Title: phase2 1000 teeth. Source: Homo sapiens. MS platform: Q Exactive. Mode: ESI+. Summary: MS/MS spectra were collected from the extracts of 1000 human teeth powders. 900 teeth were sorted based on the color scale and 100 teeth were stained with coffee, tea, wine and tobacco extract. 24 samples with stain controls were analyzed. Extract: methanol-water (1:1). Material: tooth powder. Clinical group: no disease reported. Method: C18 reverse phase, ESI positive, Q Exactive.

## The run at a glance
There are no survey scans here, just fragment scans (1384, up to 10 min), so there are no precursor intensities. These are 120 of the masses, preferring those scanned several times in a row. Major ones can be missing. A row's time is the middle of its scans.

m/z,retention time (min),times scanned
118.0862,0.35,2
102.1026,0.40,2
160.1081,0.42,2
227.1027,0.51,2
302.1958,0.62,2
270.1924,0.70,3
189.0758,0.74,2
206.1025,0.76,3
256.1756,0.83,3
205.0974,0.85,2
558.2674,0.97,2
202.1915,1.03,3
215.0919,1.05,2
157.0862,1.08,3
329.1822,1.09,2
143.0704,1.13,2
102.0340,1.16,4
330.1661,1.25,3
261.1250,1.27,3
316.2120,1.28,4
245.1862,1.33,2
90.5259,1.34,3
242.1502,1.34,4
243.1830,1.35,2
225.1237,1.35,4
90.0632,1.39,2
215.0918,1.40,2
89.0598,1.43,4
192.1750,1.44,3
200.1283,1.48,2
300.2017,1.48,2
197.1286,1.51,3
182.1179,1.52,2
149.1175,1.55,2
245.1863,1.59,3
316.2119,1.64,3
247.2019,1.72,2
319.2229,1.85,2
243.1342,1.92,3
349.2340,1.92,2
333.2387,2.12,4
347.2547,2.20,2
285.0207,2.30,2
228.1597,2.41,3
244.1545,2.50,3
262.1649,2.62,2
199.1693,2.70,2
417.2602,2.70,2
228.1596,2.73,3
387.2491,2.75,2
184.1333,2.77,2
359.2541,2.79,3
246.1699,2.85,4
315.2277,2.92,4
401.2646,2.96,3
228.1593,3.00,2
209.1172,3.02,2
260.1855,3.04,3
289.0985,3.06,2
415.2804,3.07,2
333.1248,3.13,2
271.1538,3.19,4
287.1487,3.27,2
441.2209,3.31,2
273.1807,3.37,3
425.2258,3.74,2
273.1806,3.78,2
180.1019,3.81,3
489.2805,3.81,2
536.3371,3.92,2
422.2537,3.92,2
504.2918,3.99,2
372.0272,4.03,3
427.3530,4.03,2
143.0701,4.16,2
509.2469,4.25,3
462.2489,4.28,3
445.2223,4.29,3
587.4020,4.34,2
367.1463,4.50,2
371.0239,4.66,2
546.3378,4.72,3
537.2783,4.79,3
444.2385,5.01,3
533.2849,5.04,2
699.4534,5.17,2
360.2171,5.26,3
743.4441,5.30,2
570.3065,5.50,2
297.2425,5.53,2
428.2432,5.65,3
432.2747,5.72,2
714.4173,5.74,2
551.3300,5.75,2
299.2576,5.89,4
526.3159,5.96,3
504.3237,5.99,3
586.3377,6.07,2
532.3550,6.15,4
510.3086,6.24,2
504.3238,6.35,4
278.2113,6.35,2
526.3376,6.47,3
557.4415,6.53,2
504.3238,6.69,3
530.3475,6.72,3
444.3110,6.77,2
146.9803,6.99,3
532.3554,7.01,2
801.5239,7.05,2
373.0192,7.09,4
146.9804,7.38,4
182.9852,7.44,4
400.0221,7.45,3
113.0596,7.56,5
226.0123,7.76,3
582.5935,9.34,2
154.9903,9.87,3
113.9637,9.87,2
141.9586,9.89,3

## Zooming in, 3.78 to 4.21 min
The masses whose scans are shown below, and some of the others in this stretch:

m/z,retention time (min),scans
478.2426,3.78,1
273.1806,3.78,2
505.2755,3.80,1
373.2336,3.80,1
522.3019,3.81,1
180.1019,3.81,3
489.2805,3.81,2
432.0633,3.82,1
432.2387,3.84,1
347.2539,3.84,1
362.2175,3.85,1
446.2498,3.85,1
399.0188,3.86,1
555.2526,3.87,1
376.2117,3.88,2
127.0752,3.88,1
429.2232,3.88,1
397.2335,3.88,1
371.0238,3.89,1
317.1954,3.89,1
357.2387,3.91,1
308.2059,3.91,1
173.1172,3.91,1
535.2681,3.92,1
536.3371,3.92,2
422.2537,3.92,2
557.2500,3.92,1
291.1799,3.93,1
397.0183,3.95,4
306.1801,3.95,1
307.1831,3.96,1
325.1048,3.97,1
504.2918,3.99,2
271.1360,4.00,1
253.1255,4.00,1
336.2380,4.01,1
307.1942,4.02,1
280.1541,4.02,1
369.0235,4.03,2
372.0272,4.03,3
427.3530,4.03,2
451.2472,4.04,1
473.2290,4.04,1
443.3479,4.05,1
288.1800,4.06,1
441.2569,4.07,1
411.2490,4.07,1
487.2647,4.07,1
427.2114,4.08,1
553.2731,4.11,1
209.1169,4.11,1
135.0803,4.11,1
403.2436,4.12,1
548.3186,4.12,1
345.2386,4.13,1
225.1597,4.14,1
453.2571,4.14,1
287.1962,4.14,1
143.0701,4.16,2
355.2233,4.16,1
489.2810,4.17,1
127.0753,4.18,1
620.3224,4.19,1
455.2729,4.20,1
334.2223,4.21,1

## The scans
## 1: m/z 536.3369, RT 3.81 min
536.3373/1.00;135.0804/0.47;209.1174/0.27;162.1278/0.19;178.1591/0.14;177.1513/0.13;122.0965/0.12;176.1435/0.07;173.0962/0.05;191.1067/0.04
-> Formula candidates: C33H46NO5+ 0.79. If C33H46NO5+: fragment formulas: 209.1174 C12H17O3+, 191.1067 C12H15O2+, 178.1591 C12H20N+, 176.1435 C12H18N+, 173.0962 C12H13O+, 162.1278 C11H16N+, 135.0804 C9H11O+, 122.0965 C8H12N+. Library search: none.

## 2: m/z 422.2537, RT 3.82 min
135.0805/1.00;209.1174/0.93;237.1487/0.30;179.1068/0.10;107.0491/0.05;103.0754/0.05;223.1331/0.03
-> Tentatively CCOCC(O)COc1ccc(C(C)(C)c2ccc(OCC(O)CO)cc2)cc1 (C23H32O6, [M+NH4]+). Estimated probability 0.56. Class: Benzene and substituted derivatives.
Peak formulas, by exact mass: 103.0754 = C5H11O2+; 107.0491 = C7H7O+; 135.0805 = C9H11O+; 179.1068 = C11H15O2+; 209.1174 = C12H17O3+; 237.1487 = C14H21O3+ (loss of C9H15NO3)
Candidates for C23H32O6 [M+NH4]+, with the chance of each: CCOCC(O)COc1ccc(C(C)(C)c2ccc(OCC(O)CO)cc2)cc1 0.56; something else 0.44

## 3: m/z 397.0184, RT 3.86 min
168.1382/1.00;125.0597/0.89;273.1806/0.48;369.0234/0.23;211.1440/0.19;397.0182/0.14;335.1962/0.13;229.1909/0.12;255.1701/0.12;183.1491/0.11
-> Mass differences fit CO to 369.0234. Formula: undetermined. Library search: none.

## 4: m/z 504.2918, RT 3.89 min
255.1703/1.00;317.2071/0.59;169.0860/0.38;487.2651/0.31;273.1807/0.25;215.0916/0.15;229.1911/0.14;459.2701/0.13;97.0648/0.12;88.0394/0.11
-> C23H42N3O9+; most likely C23H38N2O9 as [M+NH4]+. No structure assigned. Estimated probability 0.79.
Peak formulas, by exact mass: 88.0394 = C3H6NO2+; 97.0648 = C6H9O+; 169.0860 = C9H13O3+; 215.0916 = C10H15O5+; 229.1911 = C12H25N2O2+; 255.1703 = C13H23N2O3+; 273.1807 = C13H25N2O4+; 317.2071 = C15H29N2O5+ (loss of C8H13NO4); 459.2701 = C22H39N2O8+ (loss of CH3NO); 487.2651 = C23H39N2O9+ (loss of NH3)

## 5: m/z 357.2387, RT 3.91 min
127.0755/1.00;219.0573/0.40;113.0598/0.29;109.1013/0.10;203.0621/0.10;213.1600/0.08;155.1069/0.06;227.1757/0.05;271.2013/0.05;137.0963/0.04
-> Tentative composition C18H33N2O5+. Another ion of the same compound would help confirm this. Estimated probability 0.59.
Peak formulas, by exact mass: 109.1013 = C8H13+; 113.0598 = C6H9O2+; 127.0755 = C7H11O2+; 155.1069 = C9H15O2+; 213.1600 = C11H21N2O2+ (loss of C7H12O3); 227.1757 = C12H23N2O2+ (loss of C6H10O3); 271.2013 = C14H27N2O3+ (loss of C4H6O2)

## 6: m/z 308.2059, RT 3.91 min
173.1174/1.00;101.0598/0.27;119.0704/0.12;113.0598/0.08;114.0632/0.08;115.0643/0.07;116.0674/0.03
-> Tentative composition C14H30NO6+. A better scan would help confirm this. Estimated probability 0.65.
Peak formulas, by exact mass: 101.0598 = C5H9O2+; 113.0598 = C6H9O2+; 119.0704 = C5H11O3+ (loss of C9H19NO3); 173.1174 = C9H17O3+ (loss of C5H13NO3)

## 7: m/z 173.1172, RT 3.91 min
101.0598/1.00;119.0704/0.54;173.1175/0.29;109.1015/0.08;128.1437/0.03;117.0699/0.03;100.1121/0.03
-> The ion is C9H17O3+. Estimated probability 0.93.
Peak formulas, by exact mass: 101.0598 = C5H9O2+ (loss of C4H8O); 109.1015 = C8H13+ (loss of CH2O2 + H2O); 119.0704 = C5H11O3+ (loss of C4H6); 173.1175 = C9H17O3+ precursor

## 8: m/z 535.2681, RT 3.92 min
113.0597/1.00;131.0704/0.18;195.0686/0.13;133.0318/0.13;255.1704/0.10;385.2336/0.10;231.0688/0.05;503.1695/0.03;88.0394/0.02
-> Formula candidates: C24H43N2O9S+ 0.17. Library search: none.

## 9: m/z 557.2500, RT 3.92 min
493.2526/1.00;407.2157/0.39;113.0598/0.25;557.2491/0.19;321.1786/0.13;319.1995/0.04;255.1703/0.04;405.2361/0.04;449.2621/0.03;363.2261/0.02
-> Fragments with one fitting formula: 113.0598 C6H9O2+. Formula candidates: C29H37N2O9+ 0.25. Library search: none.

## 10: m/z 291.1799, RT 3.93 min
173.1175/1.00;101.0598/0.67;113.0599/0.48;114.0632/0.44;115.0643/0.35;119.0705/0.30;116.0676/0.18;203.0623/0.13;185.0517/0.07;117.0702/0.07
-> Tentative composition C14H27O6+. Estimated probability 0.81.
Peak formulas, by exact mass: 101.0598 = C5H9O2+ (loss of C9H18O4); 113.0599 = C6H9O2+ (loss of C8H18O4); 119.0705 = C5H11O3+ (loss of C9H16O3); 173.1175 = C9H17O3+ (loss of C5H10O3)

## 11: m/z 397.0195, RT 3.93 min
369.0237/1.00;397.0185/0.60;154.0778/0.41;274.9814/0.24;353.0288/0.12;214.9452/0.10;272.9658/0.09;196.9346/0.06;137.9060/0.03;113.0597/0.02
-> Mass differences fit CO to 369.0237, CO2 to 353.0288. Formula candidates: C16H15BrFN2O4+ 0.08. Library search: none.

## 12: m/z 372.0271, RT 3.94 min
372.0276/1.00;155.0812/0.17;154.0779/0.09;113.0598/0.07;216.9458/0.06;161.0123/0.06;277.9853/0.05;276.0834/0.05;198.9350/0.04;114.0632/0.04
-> Reads as inorganic or metal-containing ion. A better scan would help confirm this. Estimated probability 0.78.

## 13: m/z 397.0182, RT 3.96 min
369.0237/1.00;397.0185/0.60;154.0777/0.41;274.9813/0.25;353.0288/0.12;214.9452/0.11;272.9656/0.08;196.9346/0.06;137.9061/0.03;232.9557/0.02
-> Mass differences fit CO to 369.0237, CO2 to 353.0288. Formula candidates: C19H14BrN2O3+ 0.13. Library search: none.

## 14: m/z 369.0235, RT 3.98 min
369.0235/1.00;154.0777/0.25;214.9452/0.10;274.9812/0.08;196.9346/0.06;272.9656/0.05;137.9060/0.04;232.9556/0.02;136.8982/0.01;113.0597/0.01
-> Reads as inorganic or metal-containing ion. Estimated probability 0.80.

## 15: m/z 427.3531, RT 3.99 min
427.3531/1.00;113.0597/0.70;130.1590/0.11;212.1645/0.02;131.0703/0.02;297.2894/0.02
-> Tentative composition C24H47N2O4+. Estimated probability 0.80.
Peak formulas, by exact mass: 113.0597 = C6H9O2+; 130.1590 = C8H20N+; 427.3531 = C24H47N2O4+ precursor

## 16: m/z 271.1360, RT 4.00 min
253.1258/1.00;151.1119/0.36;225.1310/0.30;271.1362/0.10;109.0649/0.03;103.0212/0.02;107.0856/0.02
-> C14H23O3S+; most likely C14H22O3S as [M+H]+. No structure assigned. Estimated probability 0.77.
Peak formulas, by exact mass: 151.1119 = C10H15O+ (loss of C4H8O2S); 225.1310 = C13H21OS+ (loss of CH2O2); 253.1258 = C14H21O2S+ (loss of H2O); 271.1362 = C14H23O3S+ precursor

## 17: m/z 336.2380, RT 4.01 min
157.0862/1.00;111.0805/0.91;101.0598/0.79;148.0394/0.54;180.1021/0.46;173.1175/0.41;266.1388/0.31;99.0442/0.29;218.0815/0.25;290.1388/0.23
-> Tentative composition C16H34NO6+. Estimated probability 0.58.
Peak formulas, by exact mass: 99.0442 = C5H7O2+; 101.0598 = C5H9O2+; 111.0805 = C7H11O+; 157.0862 = C8H13O3+; 173.1175 = C9H17O3+ (loss of C7H17NO3); 180.1021 = C10H14NO2+

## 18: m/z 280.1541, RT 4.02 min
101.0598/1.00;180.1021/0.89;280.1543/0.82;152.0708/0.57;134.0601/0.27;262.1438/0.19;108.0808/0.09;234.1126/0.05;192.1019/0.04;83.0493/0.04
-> The ion is C15H22NO4+. Estimated probability 0.99.
Peak formulas, by exact mass: 101.0598 = C5H9O2+ (loss of C10H13NO2); 108.0808 = C7H10N+ (loss of C8H12O4); 134.0601 = C8H8NO+ (loss of C7H14O3); 152.0708 = C8H10NO2+ (loss of C7H12O2); 180.1021 = C10H14NO2+ (loss of C5H8O2); 234.1126 = C13H16NO3+ (loss of C2H6O); 262.1438 = C15H20NO3+ (loss of H2O); 280.1543 = C15H22NO4+ precursor

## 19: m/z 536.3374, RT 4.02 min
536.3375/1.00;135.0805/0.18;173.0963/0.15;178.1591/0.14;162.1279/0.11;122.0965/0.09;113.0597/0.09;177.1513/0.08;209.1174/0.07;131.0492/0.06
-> Formula candidates: C33H46NO5+ 0.74. If C33H46NO5+: fragments: 209.1174 C12H17O3+, 178.1591 C12H20N+, 173.0963 C12H13O+, 162.1279 C11H16N+, 135.0805 C9H11O+, 131.0492 C9H7O+, 122.0965 C8H12N+, 113.0597 C6H9O2+. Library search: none.

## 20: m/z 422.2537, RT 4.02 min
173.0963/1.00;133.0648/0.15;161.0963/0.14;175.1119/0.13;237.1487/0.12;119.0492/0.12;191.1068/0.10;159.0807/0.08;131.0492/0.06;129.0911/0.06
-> C23H36NO6+; most likely C23H32O6 as [M+NH4]+. No structure assigned. Estimated probability 0.92.
Peak formulas, by exact mass: 119.0492 = C8H7O+; 129.0911 = C7H13O2+; 131.0492 = C9H7O+; 133.0648 = C9H9O+; 159.0807 = C11H11O+; 161.0963 = C11H13O+; 173.0963 = C12H13O+; 175.1119 = C12H15O+; 191.1068 = C12H15O2+; 237.1487 = C14H21O3+ (loss of C9H15NO3)
Candidates for C23H32O6 [M+NH4]+, with the chance of each: CCOCC(O)COc1ccc(C(C)(C)c2ccc(OCC(O)CO)cc2)cc1 0.42; something else 0.58

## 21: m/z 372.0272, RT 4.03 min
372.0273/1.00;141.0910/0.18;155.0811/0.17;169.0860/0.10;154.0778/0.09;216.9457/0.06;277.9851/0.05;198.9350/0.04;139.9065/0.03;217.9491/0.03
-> Reads as inorganic or metal-containing ion. Estimated probability 0.80.

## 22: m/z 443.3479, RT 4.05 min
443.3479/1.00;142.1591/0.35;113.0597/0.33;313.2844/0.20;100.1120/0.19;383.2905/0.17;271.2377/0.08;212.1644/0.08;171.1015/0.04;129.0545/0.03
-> The ion is C24H47N2O5+. Estimated probability 0.94.
Peak formulas, by exact mass: 100.1120 = C6H14N+; 113.0597 = C6H9O2+; 129.0545 = C6H9O3+; 142.1591 = C9H20N+; 171.1015 = C9H15O3+; 212.1644 = C12H22NO2+; 271.2377 = C15H31N2O2+ (loss of C9H16O3); 313.2844 = C18H37N2O2+ (loss of C6H10O3); 383.2905 = C21H39N2O4+ (loss of C3H8O); 443.3479 = C24H47N2O5+ precursor

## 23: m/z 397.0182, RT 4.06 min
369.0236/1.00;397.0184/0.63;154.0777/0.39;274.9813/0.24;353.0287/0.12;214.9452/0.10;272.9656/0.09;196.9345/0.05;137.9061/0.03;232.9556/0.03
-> Mass differences fit CO to 369.0236, CO2 to 353.0287. Formula candidates: C19H14BrN2O3+ 0.13. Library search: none.

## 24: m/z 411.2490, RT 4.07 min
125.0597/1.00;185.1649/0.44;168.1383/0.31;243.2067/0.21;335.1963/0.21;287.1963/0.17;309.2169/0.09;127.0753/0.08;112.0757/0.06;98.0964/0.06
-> C21H35N2O6+; most likely C21H34N2O6 as [M+H]+. No structure assigned. Estimated probability 0.98. Class: Benzene and substituted derivatives.
Peak formulas, by exact mass: 98.0964 = C6H12N+; 112.0757 = C6H10NO+; 125.0597 = C7H9O2+; 127.0753 = C7H11O2+; 168.1383 = C10H18NO+; 185.1649 = C10H21N2O+; 243.2067 = C13H27N2O2+ (loss of C8H8O4); 287.1963 = C14H27N2O4+ (loss of C7H8O2); 309.2169 = C17H29N2O3+ (loss of C4H6O3); 335.1963 = C18H27N2O4+ (loss of C3H8O2)

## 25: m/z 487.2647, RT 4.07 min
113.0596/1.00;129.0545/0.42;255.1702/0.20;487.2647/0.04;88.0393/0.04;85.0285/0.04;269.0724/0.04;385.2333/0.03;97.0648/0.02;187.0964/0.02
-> C23H39N2O9+; most likely C23H38N2O9 as [M+H]+. No structure assigned. Estimated probability 0.97. Class: Carboxylic acids and derivatives.
Peak formulas, by exact mass: 113.0596 = C6H9O2+; 129.0545 = C6H9O3+; 255.1702 = C13H23N2O3+; 487.2647 = C23H39N2O9+ precursor

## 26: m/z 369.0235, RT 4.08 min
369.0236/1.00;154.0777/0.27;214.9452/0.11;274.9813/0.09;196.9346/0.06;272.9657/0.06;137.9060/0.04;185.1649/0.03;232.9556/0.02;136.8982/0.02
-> Reads as inorganic or metal-containing ion. Estimated probability 0.80.

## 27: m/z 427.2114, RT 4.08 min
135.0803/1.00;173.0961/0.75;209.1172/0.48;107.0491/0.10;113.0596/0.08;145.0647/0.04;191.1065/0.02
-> The ion is C25H31O6+. Estimated probability 0.98. Class: Benzene and substituted derivatives.
Peak formulas, by exact mass: 107.0491 = C7H7O+; 113.0596 = C6H9O2+; 135.0803 = C9H11O+; 173.0961 = C12H13O+; 209.1172 = C12H17O3+

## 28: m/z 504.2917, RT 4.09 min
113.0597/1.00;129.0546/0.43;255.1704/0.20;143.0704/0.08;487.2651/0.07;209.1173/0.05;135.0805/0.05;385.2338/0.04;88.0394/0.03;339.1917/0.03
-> C23H42N3O9+; most likely C23H38N2O9 as [M+NH4]+. No structure assigned. Estimated probability 0.96. Class: Carboxylic acids and derivatives.
Peak formulas, by exact mass: 113.0597 = C6H9O2+; 129.0546 = C6H9O3+; 135.0805 = C9H11O+; 143.0704 = C7H11O3+; 209.1173 = C12H17O3+; 255.1704 = C13H23N2O3+; 385.2338 = C19H33N2O6+ (loss of C4H9NO3); 487.2651 = C23H39N2O9+ (loss of NH3)

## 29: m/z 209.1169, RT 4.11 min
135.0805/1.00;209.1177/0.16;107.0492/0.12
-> The ion is C12H17O3+. Estimated probability 0.99.
Peak formulas, by exact mass: 107.0492 = C7H7O+ (loss of C5H10O2); 135.0805 = C9H11O+ (loss of C3H6O2); 209.1177 = C12H17O3+ precursor

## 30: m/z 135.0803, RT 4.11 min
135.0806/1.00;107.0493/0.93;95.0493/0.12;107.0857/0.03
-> The ion is C9H11O+. Estimated probability 1.00.
Peak formulas, by exact mass: 95.0493 = C6H7O+ (loss of C3H4); 107.0493 = C7H7O+ (loss of C2H4); 135.0806 = C9H11O+ precursor

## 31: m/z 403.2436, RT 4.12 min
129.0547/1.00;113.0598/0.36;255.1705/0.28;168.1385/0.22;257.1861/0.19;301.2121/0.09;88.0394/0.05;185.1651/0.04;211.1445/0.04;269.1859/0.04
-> C19H35N2O7+; most likely C19H34N2O7 as [M+H]+. No structure assigned. Estimated probability 0.98. Class: Carboxylic acids and derivatives.
Peak formulas, by exact mass: 88.0394 = C3H6NO2+; 113.0598 = C6H9O2+; 129.0547 = C6H9O3+; 168.1385 = C10H18NO+; 185.1651 = C10H21N2O+; 211.1445 = C11H19N2O2+ (loss of C8H16O5); 255.1705 = C13H23N2O3+ (loss of C6H12O4); 257.1861 = C13H25N2O3+ (loss of C6H10O4); 301.2121 = C15H29N2O4+ (loss of C4H6O3)

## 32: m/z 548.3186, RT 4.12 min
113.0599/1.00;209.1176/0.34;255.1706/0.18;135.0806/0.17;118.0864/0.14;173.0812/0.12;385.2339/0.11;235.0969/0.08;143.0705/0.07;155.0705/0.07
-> Formula candidates: C25H46N3O10+ 0.71; C26H50N3O5S2+ 0.24. If C25H46N3O10+: assigned product ions: 385.2339 C19H33N2O6+, 255.1706 C13H23N2O3+, 235.0969 C13H15O4+, 209.1176 C12H17O3+, 173.0812 C8H13O4+, 155.0705 C8H11O3+, 143.0705 C7H11O3+, 135.0806 C9H11O+, 118.0864 C5H12NO2+, 113.0599 C6H9O2+. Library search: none.

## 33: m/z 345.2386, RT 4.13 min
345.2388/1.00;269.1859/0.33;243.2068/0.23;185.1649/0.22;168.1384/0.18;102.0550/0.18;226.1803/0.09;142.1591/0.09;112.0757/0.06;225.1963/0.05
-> C17H33N2O5+; most likely C17H32N2O5 as [M+H]+. No structure assigned. Estimated probability 0.84.
Peak formulas, by exact mass: 102.0550 = C4H8NO2+; 112.0757 = C6H10NO+; 142.1591 = C9H20N+; 168.1384 = C10H18NO+ (loss of C7H15NO4); 185.1649 = C10H21N2O+ (loss of C7H12O4); 225.1963 = C13H25N2O+ (loss of C4H8O4); 226.1803 = C13H24NO2+ (loss of C4H9NO3); 243.2068 = C13H27N2O2+ (loss of C4H6O3); 269.1859 = C14H25N2O3+ (loss of C3H8O2); 345.2388 = C17H33N2O5+ precursor

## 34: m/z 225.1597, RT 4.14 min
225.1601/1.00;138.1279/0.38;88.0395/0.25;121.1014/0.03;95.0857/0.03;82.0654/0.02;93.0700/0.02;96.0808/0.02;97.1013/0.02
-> The ion is C12H21N2O2+. Estimated probability 0.98.
Peak formulas, by exact mass: 82.0654 = C5H8N+ (loss of C7H13NO2); 88.0395 = C3H6NO2+ (loss of C9H15N); 93.0700 = C7H9+ (loss of C5H12N2O2); 95.0857 = C7H11+ (loss of C5H10N2O2); 96.0808 = C6H10N+ (loss of C6H11NO2); 97.1013 = C7H13+ (loss of C5H8N2O2); 121.1014 = C9H13+ (loss of C3H8N2O2); 138.1279 = C9H16N+ (loss of C3H5NO2); 225.1601 = C12H21N2O2+ precursor

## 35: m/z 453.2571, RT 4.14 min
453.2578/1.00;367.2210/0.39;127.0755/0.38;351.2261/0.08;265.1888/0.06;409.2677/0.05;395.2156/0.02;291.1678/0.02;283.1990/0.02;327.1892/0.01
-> Mass differences fit CO2 to 409.2677. Fragments with one fitting formula: 127.0755 C7H11O2+. Formula: undetermined. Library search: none.

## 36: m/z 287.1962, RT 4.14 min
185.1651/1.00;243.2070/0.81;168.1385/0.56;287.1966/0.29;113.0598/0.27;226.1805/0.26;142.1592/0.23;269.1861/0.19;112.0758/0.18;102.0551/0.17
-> C14H27N2O4+; most likely C14H26N2O4 as [M+H]+. No structure assigned. Estimated probability 0.95.
Peak formulas, by exact mass: 102.0551 = C4H8NO2+ (loss of C10H19NO2); 112.0758 = C6H10NO+ (loss of C8H17NO3); 113.0598 = C6H9O2+ (loss of C8H18N2O2); 142.1592 = C9H20N+ (loss of C5H7NO4); 168.1385 = C10H18NO+ (loss of C4H9NO3); 185.1651 = C10H21N2O+ (loss of C4H6O3); 226.1805 = C13H24NO2+ (loss of CH3NO2); 243.2070 = C13H27N2O2+ (loss of CO2); 269.1861 = C14H25N2O3+ (loss of H2O); 287.1966 = C14H27N2O4+ precursor

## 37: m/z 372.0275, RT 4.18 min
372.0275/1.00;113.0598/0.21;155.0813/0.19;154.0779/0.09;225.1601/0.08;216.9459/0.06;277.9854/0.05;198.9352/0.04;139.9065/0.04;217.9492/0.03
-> Reads as inorganic or metal-containing ion. Estimated probability 0.80.

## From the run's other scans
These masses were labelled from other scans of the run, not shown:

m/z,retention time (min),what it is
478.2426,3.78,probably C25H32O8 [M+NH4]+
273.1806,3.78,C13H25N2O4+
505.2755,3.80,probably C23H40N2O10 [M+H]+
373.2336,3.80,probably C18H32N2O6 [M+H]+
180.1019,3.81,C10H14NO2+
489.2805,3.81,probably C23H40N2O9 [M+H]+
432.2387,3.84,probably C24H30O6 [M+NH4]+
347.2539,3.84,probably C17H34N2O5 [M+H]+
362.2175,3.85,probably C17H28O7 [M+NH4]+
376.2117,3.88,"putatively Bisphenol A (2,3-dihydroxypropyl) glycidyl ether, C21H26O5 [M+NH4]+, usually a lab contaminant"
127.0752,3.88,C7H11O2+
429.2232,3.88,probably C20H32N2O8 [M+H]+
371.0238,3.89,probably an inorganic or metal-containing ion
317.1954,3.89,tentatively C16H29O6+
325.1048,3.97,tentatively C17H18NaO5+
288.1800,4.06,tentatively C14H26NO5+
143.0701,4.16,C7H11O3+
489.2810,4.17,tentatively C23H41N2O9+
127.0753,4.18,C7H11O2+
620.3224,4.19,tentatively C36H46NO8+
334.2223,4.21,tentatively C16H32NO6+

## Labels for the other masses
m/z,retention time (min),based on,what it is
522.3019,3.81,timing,probably [M+NH4]+ of the molecule that gives 505.2755 (C23H40N2O10)
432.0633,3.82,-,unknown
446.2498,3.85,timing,probably [M+NH4]+ of the molecule that gives 429.2232 (C20H32N2O8)
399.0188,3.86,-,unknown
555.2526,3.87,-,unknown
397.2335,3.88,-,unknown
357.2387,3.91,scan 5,tentatively C18H33N2O5+
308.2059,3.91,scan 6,tentatively C14H30NO6+
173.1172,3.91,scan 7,C9H17O3+
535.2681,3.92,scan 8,unknown
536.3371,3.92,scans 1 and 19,unknown
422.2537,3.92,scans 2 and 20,"tentatively CCOCC(O)COc1ccc(C(C)(C)c2ccc(OCC(O)CO)cc2)cc1, C23H32O6 [M+NH4]+"
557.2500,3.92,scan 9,unknown
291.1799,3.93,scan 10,tentatively C14H27O6+
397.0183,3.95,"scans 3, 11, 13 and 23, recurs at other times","unknown (perhaps background, or a peak's tail)"
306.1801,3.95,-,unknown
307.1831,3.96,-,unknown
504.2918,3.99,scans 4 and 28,probably C23H38N2O9 [M+NH4]+
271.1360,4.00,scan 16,probably C14H22O3S [M+H]+
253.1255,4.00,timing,probably [M+H-H2O]+ of the molecule that gives 271.1360 (C14H22O3S)
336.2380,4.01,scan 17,tentatively C16H34NO6+
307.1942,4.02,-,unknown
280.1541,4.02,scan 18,C15H22NO4+
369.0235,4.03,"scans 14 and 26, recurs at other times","probably an inorganic or metal-containing ion (perhaps background, or a peak's tail)"
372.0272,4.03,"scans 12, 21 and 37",probably an inorganic or metal-containing ion
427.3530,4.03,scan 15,tentatively C24H47N2O4+
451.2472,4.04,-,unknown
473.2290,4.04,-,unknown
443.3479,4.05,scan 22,C24H47N2O5+
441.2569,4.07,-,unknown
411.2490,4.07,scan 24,probably C21H34N2O6 [M+H]+
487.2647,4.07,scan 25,probably C23H38N2O9 [M+H]+
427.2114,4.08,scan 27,C25H31O6+
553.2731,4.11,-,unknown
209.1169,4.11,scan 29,C12H17O3+
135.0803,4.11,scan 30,C9H11O+
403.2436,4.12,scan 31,probably C19H34N2O7 [M+H]+
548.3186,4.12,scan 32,unknown
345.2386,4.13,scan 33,probably C17H32N2O5 [M+H]+
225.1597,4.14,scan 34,C12H21N2O2+
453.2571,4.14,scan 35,unknown
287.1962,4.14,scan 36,probably C14H26N2O4 [M+H]+
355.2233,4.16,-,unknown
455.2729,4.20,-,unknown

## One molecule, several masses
- At 3.80 min, 2 masses probably come from one molecule, C23H40N2O10: 505.2755 [M+H]+ and 522.3019 [M+NH4]+.
- At 3.88 min, 2 masses probably come from one molecule, C20H32N2O8: 429.2232 [M+H]+ and 446.2498 [M+NH4]+.
- At 4.00 min, 2 masses probably come from one molecule, C14H22O3S: 271.1360 [M+H]+ and 253.1255 [M+H-H2O]+.